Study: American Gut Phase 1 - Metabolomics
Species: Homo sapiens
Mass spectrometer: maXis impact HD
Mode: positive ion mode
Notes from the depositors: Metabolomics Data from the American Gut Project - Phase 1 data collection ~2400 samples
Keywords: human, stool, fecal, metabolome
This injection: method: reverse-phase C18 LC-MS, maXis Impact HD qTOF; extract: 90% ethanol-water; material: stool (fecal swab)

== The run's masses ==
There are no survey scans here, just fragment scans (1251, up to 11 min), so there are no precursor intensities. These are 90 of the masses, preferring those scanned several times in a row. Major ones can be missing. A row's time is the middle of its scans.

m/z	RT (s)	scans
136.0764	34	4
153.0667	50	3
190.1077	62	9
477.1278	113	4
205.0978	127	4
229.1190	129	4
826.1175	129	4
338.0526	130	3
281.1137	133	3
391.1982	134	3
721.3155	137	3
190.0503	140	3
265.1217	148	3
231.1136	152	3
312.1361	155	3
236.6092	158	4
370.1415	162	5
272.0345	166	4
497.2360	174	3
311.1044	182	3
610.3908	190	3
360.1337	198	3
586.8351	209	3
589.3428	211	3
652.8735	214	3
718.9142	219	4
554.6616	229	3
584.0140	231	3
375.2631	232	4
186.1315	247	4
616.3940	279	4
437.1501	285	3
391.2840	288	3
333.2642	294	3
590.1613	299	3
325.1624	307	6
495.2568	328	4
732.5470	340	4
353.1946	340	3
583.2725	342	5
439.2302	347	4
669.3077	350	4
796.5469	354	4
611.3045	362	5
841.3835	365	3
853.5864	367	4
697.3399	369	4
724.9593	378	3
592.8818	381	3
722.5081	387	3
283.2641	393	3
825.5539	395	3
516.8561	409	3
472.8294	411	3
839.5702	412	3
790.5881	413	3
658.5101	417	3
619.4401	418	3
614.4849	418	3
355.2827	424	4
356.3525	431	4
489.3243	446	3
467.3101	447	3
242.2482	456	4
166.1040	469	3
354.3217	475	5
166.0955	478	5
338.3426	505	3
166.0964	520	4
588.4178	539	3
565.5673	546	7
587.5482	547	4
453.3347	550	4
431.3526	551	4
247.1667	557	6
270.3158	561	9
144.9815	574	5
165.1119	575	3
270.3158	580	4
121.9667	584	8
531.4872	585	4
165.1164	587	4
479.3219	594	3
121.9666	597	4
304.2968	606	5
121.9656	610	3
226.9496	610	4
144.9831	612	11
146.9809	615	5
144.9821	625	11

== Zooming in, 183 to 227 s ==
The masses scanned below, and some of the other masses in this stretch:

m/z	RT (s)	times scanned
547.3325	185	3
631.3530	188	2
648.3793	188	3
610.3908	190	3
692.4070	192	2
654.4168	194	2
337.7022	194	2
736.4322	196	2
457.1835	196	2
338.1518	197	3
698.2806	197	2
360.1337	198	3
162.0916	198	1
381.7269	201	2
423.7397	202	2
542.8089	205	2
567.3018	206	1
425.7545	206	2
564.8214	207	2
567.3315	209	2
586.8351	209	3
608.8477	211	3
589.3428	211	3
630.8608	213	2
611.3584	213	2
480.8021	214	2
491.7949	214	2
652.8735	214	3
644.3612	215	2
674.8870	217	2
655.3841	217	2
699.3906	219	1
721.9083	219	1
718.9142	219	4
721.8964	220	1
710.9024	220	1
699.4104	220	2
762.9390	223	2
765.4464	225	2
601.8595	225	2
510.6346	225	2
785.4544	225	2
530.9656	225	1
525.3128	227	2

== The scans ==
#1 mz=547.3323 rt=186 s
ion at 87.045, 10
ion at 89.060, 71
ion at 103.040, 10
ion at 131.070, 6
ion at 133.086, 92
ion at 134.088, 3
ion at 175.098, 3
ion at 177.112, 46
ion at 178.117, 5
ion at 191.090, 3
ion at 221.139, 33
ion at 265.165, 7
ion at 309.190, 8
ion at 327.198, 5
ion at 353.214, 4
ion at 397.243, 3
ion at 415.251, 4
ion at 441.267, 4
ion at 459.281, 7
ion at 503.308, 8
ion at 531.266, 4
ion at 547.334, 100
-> Composition C24H51O13+; not identified further. Likely class: Organooxygen compounds.
Peaks:
- 547.334 = precursor
- 503.308 = C22H47O12+ (loss of C2H4O)
- 459.281 = C20H43O11+ (loss of C4H8O2)
- 415.251 = C18H39O10+
- 353.214 = C16H33O8+
- 309.190 = C14H29O7+
- 265.165 = C12H25O6+
- 177.112 = C8H17O4+
- 133.086 = C6H13O3+
- 131.070 = C6H11O3+
- 103.040 = C4H7O3+
- 89.060 = C4H9O2+

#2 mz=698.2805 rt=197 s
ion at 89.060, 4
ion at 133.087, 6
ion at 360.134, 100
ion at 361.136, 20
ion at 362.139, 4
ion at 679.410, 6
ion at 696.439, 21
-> Small ions: 133.087 C6H13O3+. Formula candidates: C36H44NO13+, score 0.15. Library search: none.

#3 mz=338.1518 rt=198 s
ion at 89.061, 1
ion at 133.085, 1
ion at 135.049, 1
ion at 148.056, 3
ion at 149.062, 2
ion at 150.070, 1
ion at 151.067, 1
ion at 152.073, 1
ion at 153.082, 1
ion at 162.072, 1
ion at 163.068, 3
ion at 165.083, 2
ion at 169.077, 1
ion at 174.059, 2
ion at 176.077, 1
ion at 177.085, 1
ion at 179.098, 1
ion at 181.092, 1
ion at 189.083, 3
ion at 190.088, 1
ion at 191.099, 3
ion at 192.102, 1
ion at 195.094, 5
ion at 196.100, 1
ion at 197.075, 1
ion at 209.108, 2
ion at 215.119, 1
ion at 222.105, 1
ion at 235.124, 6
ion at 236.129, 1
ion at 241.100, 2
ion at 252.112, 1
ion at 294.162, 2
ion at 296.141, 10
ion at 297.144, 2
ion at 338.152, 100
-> Composition C16H21FN3O4+; not identified further. Likely class: Oxazinanes.
Peaks:
- 338.152 = precursor
- 296.141 = C14H19FN3O3+ (loss of C2H2O)
- 294.162 = C15H21FN3O2+ (loss of CO2)
- 241.100 = C14H12FN3+•
- 235.124 = C13H16FN2O+
- 215.119 = C10H16FN2O2+
- 209.108 = C11H14FN2O+
- 197.075 = C14H10F+
- 195.094 = C10H12FN2O+
- 189.083 = C11H10FN2+
- 179.098 = C10H12FN2+
- 174.059 = C10H7FN2+•
- 169.077 = C8H10FN2O+
- 162.072 = C10H9FN+
- 153.082 = C8H10FN2+
- 150.070 = C9H9FN+
- 149.062 = C6H10FO3+
- 148.056 = C9H7FN+

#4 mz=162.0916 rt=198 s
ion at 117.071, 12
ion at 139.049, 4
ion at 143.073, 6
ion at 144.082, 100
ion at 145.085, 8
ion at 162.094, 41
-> Best ion formula, uncertain: C10H12NO+. A better scan would help confirm this.

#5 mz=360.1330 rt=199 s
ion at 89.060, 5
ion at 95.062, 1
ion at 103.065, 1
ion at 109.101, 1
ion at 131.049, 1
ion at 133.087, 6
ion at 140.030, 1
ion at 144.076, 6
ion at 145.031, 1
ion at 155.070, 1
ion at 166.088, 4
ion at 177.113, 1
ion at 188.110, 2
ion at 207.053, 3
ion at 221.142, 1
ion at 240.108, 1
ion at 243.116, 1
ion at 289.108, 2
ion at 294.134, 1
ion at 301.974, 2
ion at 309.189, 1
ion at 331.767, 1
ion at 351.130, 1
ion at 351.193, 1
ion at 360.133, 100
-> Ion C16H20FN3NaO4+, likely [M+Na]+ of C16H20FN3O4; structure open. Likely class: Oxazinanes. Another ion of the same compound would help confirm this.
Peaks:
- 360.133 = precursor
- 289.108 = C14H17FNNaO3+•
- 155.070 = C8H11O3+
- 145.031 = C9H4FN+•
- 144.076 = C5H10N3O2+
- 131.049 = C9H7O+
- 109.101 = C8H13+
- 103.065 = C4H8FN2+

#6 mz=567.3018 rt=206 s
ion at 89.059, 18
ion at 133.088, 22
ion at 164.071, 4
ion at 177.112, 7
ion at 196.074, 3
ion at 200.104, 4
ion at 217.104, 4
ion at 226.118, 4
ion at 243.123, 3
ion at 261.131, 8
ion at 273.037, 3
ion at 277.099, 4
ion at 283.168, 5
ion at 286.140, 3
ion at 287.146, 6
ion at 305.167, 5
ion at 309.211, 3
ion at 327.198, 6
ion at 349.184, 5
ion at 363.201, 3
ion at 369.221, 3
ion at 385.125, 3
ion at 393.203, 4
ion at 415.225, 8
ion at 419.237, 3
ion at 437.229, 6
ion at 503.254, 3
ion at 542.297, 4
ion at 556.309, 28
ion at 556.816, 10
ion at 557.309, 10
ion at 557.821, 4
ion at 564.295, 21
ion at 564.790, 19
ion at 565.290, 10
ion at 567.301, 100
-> Best ion formula, uncertain: C30H47O8S+. A better scan would help confirm this.

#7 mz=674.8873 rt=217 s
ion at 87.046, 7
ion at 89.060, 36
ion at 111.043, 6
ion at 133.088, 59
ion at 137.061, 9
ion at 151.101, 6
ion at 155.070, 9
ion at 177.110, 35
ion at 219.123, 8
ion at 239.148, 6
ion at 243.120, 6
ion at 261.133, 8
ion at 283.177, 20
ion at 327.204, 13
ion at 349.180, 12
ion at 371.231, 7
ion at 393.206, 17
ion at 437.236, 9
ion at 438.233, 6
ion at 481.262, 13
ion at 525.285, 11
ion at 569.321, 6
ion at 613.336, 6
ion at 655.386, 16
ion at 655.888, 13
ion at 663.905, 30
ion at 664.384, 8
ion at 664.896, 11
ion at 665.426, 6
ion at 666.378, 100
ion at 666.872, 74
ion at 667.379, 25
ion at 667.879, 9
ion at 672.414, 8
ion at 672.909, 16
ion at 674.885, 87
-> Small ions: 155.070 C8H11O3+, 89.060 C4H9O2+. Possible markers: 89.060 (polyethylene glycol unit). No confident formula. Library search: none.

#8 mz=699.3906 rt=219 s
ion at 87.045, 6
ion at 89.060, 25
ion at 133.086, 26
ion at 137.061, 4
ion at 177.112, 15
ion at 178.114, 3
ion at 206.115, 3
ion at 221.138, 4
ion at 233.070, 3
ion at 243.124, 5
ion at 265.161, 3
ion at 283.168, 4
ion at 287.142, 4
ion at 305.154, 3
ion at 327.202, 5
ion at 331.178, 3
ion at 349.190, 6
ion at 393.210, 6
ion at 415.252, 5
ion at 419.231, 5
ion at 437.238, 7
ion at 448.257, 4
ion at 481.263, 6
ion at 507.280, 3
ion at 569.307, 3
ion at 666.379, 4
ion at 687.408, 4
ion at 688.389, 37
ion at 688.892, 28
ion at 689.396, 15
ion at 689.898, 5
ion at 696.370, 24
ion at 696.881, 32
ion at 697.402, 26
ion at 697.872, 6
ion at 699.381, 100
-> Small ions: 133.086 C6H13O3+, 89.060 C4H9O2+, 87.045 C4H7O2+. Possible markers: 133.086 (polyethylene glycol unit), 89.060 (polyethylene glycol unit). No confident formula. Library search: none.

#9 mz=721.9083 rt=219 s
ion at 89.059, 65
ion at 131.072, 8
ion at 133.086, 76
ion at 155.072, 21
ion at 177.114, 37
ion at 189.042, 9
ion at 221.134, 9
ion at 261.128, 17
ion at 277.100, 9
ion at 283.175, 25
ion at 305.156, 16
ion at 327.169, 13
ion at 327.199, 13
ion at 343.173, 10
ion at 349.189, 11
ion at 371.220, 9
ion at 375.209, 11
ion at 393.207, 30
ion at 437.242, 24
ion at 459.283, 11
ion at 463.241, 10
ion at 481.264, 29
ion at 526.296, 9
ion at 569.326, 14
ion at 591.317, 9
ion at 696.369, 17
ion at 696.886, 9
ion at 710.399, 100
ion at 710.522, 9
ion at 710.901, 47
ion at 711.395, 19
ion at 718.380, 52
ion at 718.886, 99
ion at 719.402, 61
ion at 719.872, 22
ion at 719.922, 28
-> Small ions: 133.086 C6H13O3+, 89.059 C4H9O2+. Possible markers: 133.086 (polyethylene glycol unit), 89.059 (polyethylene glycol unit). No confident formula. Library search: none.

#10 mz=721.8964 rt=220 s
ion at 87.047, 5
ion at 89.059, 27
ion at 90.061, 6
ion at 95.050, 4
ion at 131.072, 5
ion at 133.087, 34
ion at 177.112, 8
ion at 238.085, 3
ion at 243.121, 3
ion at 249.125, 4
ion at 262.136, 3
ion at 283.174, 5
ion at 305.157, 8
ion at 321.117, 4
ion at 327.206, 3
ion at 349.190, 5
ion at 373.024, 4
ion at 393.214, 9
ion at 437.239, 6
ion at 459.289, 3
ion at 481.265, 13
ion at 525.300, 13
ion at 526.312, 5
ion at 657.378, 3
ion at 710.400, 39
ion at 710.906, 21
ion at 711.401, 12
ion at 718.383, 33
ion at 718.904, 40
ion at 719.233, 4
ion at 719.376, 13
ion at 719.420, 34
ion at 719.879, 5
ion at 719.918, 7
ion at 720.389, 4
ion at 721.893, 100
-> Small ions: 95.050 C6H7O+, 89.059 C4H9O2+. Possible markers: 89.059 (polyethylene glycol unit). No confident formula. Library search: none.

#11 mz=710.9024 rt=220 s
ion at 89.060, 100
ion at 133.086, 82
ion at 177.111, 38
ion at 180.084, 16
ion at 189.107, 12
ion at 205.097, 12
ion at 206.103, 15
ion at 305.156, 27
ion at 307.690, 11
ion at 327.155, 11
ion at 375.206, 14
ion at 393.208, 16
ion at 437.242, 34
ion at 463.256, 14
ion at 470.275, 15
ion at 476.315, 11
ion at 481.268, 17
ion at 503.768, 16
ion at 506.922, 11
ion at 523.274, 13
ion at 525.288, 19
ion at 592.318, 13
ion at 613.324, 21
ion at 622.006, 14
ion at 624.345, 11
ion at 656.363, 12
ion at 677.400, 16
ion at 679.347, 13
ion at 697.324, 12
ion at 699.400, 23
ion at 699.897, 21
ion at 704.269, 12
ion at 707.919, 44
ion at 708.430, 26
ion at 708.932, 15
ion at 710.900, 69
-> Small ions: 133.086 C6H13O3+, 89.060 C4H9O2+. Possible markers: 133.086 (polyethylene glycol unit), 89.060 (polyethylene glycol unit). No confident formula. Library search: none.

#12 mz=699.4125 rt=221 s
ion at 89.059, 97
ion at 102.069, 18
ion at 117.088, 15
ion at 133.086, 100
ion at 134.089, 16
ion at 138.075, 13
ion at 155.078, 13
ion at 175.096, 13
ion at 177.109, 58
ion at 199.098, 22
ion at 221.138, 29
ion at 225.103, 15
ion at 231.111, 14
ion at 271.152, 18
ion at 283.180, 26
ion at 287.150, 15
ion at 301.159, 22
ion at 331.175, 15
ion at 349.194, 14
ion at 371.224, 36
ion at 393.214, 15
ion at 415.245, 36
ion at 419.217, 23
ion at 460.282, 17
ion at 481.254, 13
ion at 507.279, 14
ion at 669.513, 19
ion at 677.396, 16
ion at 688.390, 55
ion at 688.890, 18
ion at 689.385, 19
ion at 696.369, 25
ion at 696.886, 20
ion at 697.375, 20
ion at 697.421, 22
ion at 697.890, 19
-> Small ions: 133.086 C6H13O3+, 89.059 C4H9O2+. Possible markers: 133.086 (polyethylene glycol unit), 89.059 (polyethylene glycol unit). No confident formula. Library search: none.

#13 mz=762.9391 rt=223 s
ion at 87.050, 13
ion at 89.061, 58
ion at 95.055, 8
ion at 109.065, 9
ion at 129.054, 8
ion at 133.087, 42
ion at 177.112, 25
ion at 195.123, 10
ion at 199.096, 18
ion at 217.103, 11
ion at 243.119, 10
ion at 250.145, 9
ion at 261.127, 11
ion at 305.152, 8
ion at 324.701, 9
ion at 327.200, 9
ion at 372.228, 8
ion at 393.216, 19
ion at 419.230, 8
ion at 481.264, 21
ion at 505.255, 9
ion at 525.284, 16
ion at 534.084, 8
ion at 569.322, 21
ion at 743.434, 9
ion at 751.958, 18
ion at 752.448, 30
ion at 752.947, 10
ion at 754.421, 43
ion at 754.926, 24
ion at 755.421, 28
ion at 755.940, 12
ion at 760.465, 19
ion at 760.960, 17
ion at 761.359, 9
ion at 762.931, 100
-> Small ions: 133.087 C6H13O3+, 109.065 C7H9O+. Possible markers: 133.087 (polyethylene glycol unit). No confident formula. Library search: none.

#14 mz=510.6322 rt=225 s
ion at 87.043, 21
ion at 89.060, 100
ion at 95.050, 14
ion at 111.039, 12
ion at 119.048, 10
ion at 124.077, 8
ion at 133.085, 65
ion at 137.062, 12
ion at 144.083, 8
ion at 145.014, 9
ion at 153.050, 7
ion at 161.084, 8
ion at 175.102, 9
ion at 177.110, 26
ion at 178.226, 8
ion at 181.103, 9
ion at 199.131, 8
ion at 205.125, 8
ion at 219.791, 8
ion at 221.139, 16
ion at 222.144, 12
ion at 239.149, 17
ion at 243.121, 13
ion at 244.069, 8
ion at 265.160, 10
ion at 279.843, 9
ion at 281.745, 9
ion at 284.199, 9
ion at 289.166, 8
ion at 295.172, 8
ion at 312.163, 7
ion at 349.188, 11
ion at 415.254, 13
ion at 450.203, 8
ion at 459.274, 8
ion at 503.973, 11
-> Small ions: 89.060 C4H9O2+, 87.043 C4H7O2+. Possible markers: 89.060 (polyethylene glycol unit). No confident formula. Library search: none.

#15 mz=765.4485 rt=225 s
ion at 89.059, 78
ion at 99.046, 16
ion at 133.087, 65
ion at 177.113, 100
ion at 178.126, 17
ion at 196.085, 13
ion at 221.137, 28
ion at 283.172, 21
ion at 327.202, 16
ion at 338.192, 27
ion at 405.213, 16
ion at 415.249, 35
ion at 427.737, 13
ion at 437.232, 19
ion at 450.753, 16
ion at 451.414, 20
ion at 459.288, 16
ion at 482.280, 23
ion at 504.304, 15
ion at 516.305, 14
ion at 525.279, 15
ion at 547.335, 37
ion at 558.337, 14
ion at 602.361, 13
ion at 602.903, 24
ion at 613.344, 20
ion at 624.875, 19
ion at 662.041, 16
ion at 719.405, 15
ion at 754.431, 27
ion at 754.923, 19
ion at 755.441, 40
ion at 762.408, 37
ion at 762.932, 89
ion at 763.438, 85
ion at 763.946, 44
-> Neutral losses: C2H6O to 719.405. Small ions: 89.059 C4H9O2+. Possible markers: 89.059 (polyethylene glycol unit). No confident formula. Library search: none.

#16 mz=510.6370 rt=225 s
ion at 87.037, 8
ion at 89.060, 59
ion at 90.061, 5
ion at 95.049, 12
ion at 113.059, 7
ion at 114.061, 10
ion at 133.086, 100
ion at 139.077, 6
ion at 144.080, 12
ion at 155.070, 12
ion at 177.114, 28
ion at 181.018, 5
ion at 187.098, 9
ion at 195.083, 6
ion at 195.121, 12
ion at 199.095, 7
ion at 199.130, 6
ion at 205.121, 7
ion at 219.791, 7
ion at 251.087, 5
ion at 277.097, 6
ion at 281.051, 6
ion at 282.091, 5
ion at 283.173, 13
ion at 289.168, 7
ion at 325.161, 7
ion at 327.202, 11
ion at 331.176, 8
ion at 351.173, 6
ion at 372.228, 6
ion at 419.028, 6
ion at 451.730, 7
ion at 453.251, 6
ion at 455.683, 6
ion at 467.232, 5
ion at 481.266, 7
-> Small ions: 155.070 C8H11O3+, 144.080 C10H10N+, 133.086 C6H13O3+, 89.060 C4H9O2+. Possible markers: 133.086 (polyethylene glycol unit), 89.060 (polyethylene glycol unit). No confident formula. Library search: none.

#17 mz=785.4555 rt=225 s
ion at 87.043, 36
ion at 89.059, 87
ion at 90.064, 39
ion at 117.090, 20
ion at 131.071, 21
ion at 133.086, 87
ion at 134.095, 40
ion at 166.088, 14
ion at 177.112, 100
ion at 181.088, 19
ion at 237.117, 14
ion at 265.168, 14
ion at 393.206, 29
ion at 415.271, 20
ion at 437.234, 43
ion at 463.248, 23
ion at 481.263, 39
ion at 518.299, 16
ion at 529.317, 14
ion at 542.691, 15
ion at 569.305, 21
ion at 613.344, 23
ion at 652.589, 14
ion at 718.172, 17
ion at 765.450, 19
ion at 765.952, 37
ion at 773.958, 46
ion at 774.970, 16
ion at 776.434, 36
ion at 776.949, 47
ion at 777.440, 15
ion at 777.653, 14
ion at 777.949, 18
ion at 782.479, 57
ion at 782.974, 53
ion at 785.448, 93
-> Neutral losses: HF to 765.450. Small ions: 89.059 C4H9O2+, 87.043 C4H7O2+. Possible markers: 89.059 (polyethylene glycol unit). No confident formula. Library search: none.

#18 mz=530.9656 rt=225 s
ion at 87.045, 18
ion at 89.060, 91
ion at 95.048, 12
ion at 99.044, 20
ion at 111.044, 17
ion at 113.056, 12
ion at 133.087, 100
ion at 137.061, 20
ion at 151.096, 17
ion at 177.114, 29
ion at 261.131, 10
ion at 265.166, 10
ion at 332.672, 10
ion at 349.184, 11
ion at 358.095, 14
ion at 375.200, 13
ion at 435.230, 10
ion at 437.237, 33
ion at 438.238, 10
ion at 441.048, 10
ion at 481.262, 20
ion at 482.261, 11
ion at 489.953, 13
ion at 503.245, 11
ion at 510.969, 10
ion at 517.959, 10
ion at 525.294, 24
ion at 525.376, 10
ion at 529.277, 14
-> Small ions: 99.044 C5H7O2+, 89.060 C4H9O2+. Possible markers: 89.060 (polyethylene glycol unit). No confident formula. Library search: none.

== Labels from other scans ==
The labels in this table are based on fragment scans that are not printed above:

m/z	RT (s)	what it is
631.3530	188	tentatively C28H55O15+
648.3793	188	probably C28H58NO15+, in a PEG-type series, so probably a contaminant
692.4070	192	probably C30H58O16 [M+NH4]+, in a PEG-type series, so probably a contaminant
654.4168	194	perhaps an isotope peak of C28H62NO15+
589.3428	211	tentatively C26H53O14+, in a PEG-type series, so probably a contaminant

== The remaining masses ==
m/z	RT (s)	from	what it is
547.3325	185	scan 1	C24H51O13+
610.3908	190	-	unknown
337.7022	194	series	probably a PEG-type polymer or detergent, in a series with steps of C2H4O
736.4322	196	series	probably a PEG-type polymer or detergent, in a series with steps of C2H4O
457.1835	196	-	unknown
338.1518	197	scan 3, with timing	probably [M+H]+ of the molecule that gives 360.1337 (C16H20FN3O4)
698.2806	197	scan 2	unknown
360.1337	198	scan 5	probably C16H20FN3O4 [M+Na]+
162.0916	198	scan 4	tentatively C10H12NO+
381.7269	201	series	probably a PEG-type polymer or detergent, in a series with steps of C2H4O
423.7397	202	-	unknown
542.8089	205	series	probably a PEG-type polymer or detergent, in a series with steps of C2H4O
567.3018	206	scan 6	tentatively C30H47O8S+
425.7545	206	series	probably a PEG-type polymer or detergent, in a series with steps of C2H4O
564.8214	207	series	probably a PEG-type polymer or detergent, in a series with steps of C2H4O
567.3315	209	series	probably a PEG-type polymer or detergent, in a series with steps of C2H4O
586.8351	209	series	probably a PEG-type polymer or detergent, in a series with steps of C2H4O
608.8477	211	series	probably a PEG-type polymer or detergent, in a series with steps of C2H4O
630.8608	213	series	probably a PEG-type polymer or detergent, in a series with steps of C2H4O
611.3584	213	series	probably a PEG-type polymer or detergent, in a series with steps of C2H4O
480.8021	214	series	probably a PEG-type polymer or detergent, in a series with steps of C2H4O
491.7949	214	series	probably a PEG-type polymer or detergent, in a series with steps of C2H4O
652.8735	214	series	probably a PEG-type polymer or detergent, in a series with steps of C2H4O
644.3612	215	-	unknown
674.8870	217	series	probably a PEG-type polymer or detergent, in a series with steps of C2H4O
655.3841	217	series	probably a PEG-type polymer or detergent, in a series with steps of C2H4O
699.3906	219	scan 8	unknown
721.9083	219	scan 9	unknown
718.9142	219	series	probably a PEG-type polymer or detergent, in a series with steps of C2H4O
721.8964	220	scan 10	unknown
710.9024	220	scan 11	unknown
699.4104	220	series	probably a PEG-type polymer or detergent, in a series with steps of C2H4O
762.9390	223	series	probably a PEG-type polymer or detergent, in a series with steps of C2H4O
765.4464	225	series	probably a PEG-type polymer or detergent, in a series with steps of C2H4O
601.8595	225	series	probably a PEG-type polymer or detergent, in a series with steps of C2H4O
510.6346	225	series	probably a PEG-type polymer or detergent, in a series with steps of C2H4O
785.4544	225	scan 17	unknown
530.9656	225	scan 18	unknown
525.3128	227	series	probably a PEG-type polymer or detergent, in a series with steps of C2H4O

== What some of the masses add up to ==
- At 198 s, 2 masses probably come from one molecule, C16H20FN3O4: 360.1337 [M+Na]+ and 338.1518 [M+H]+.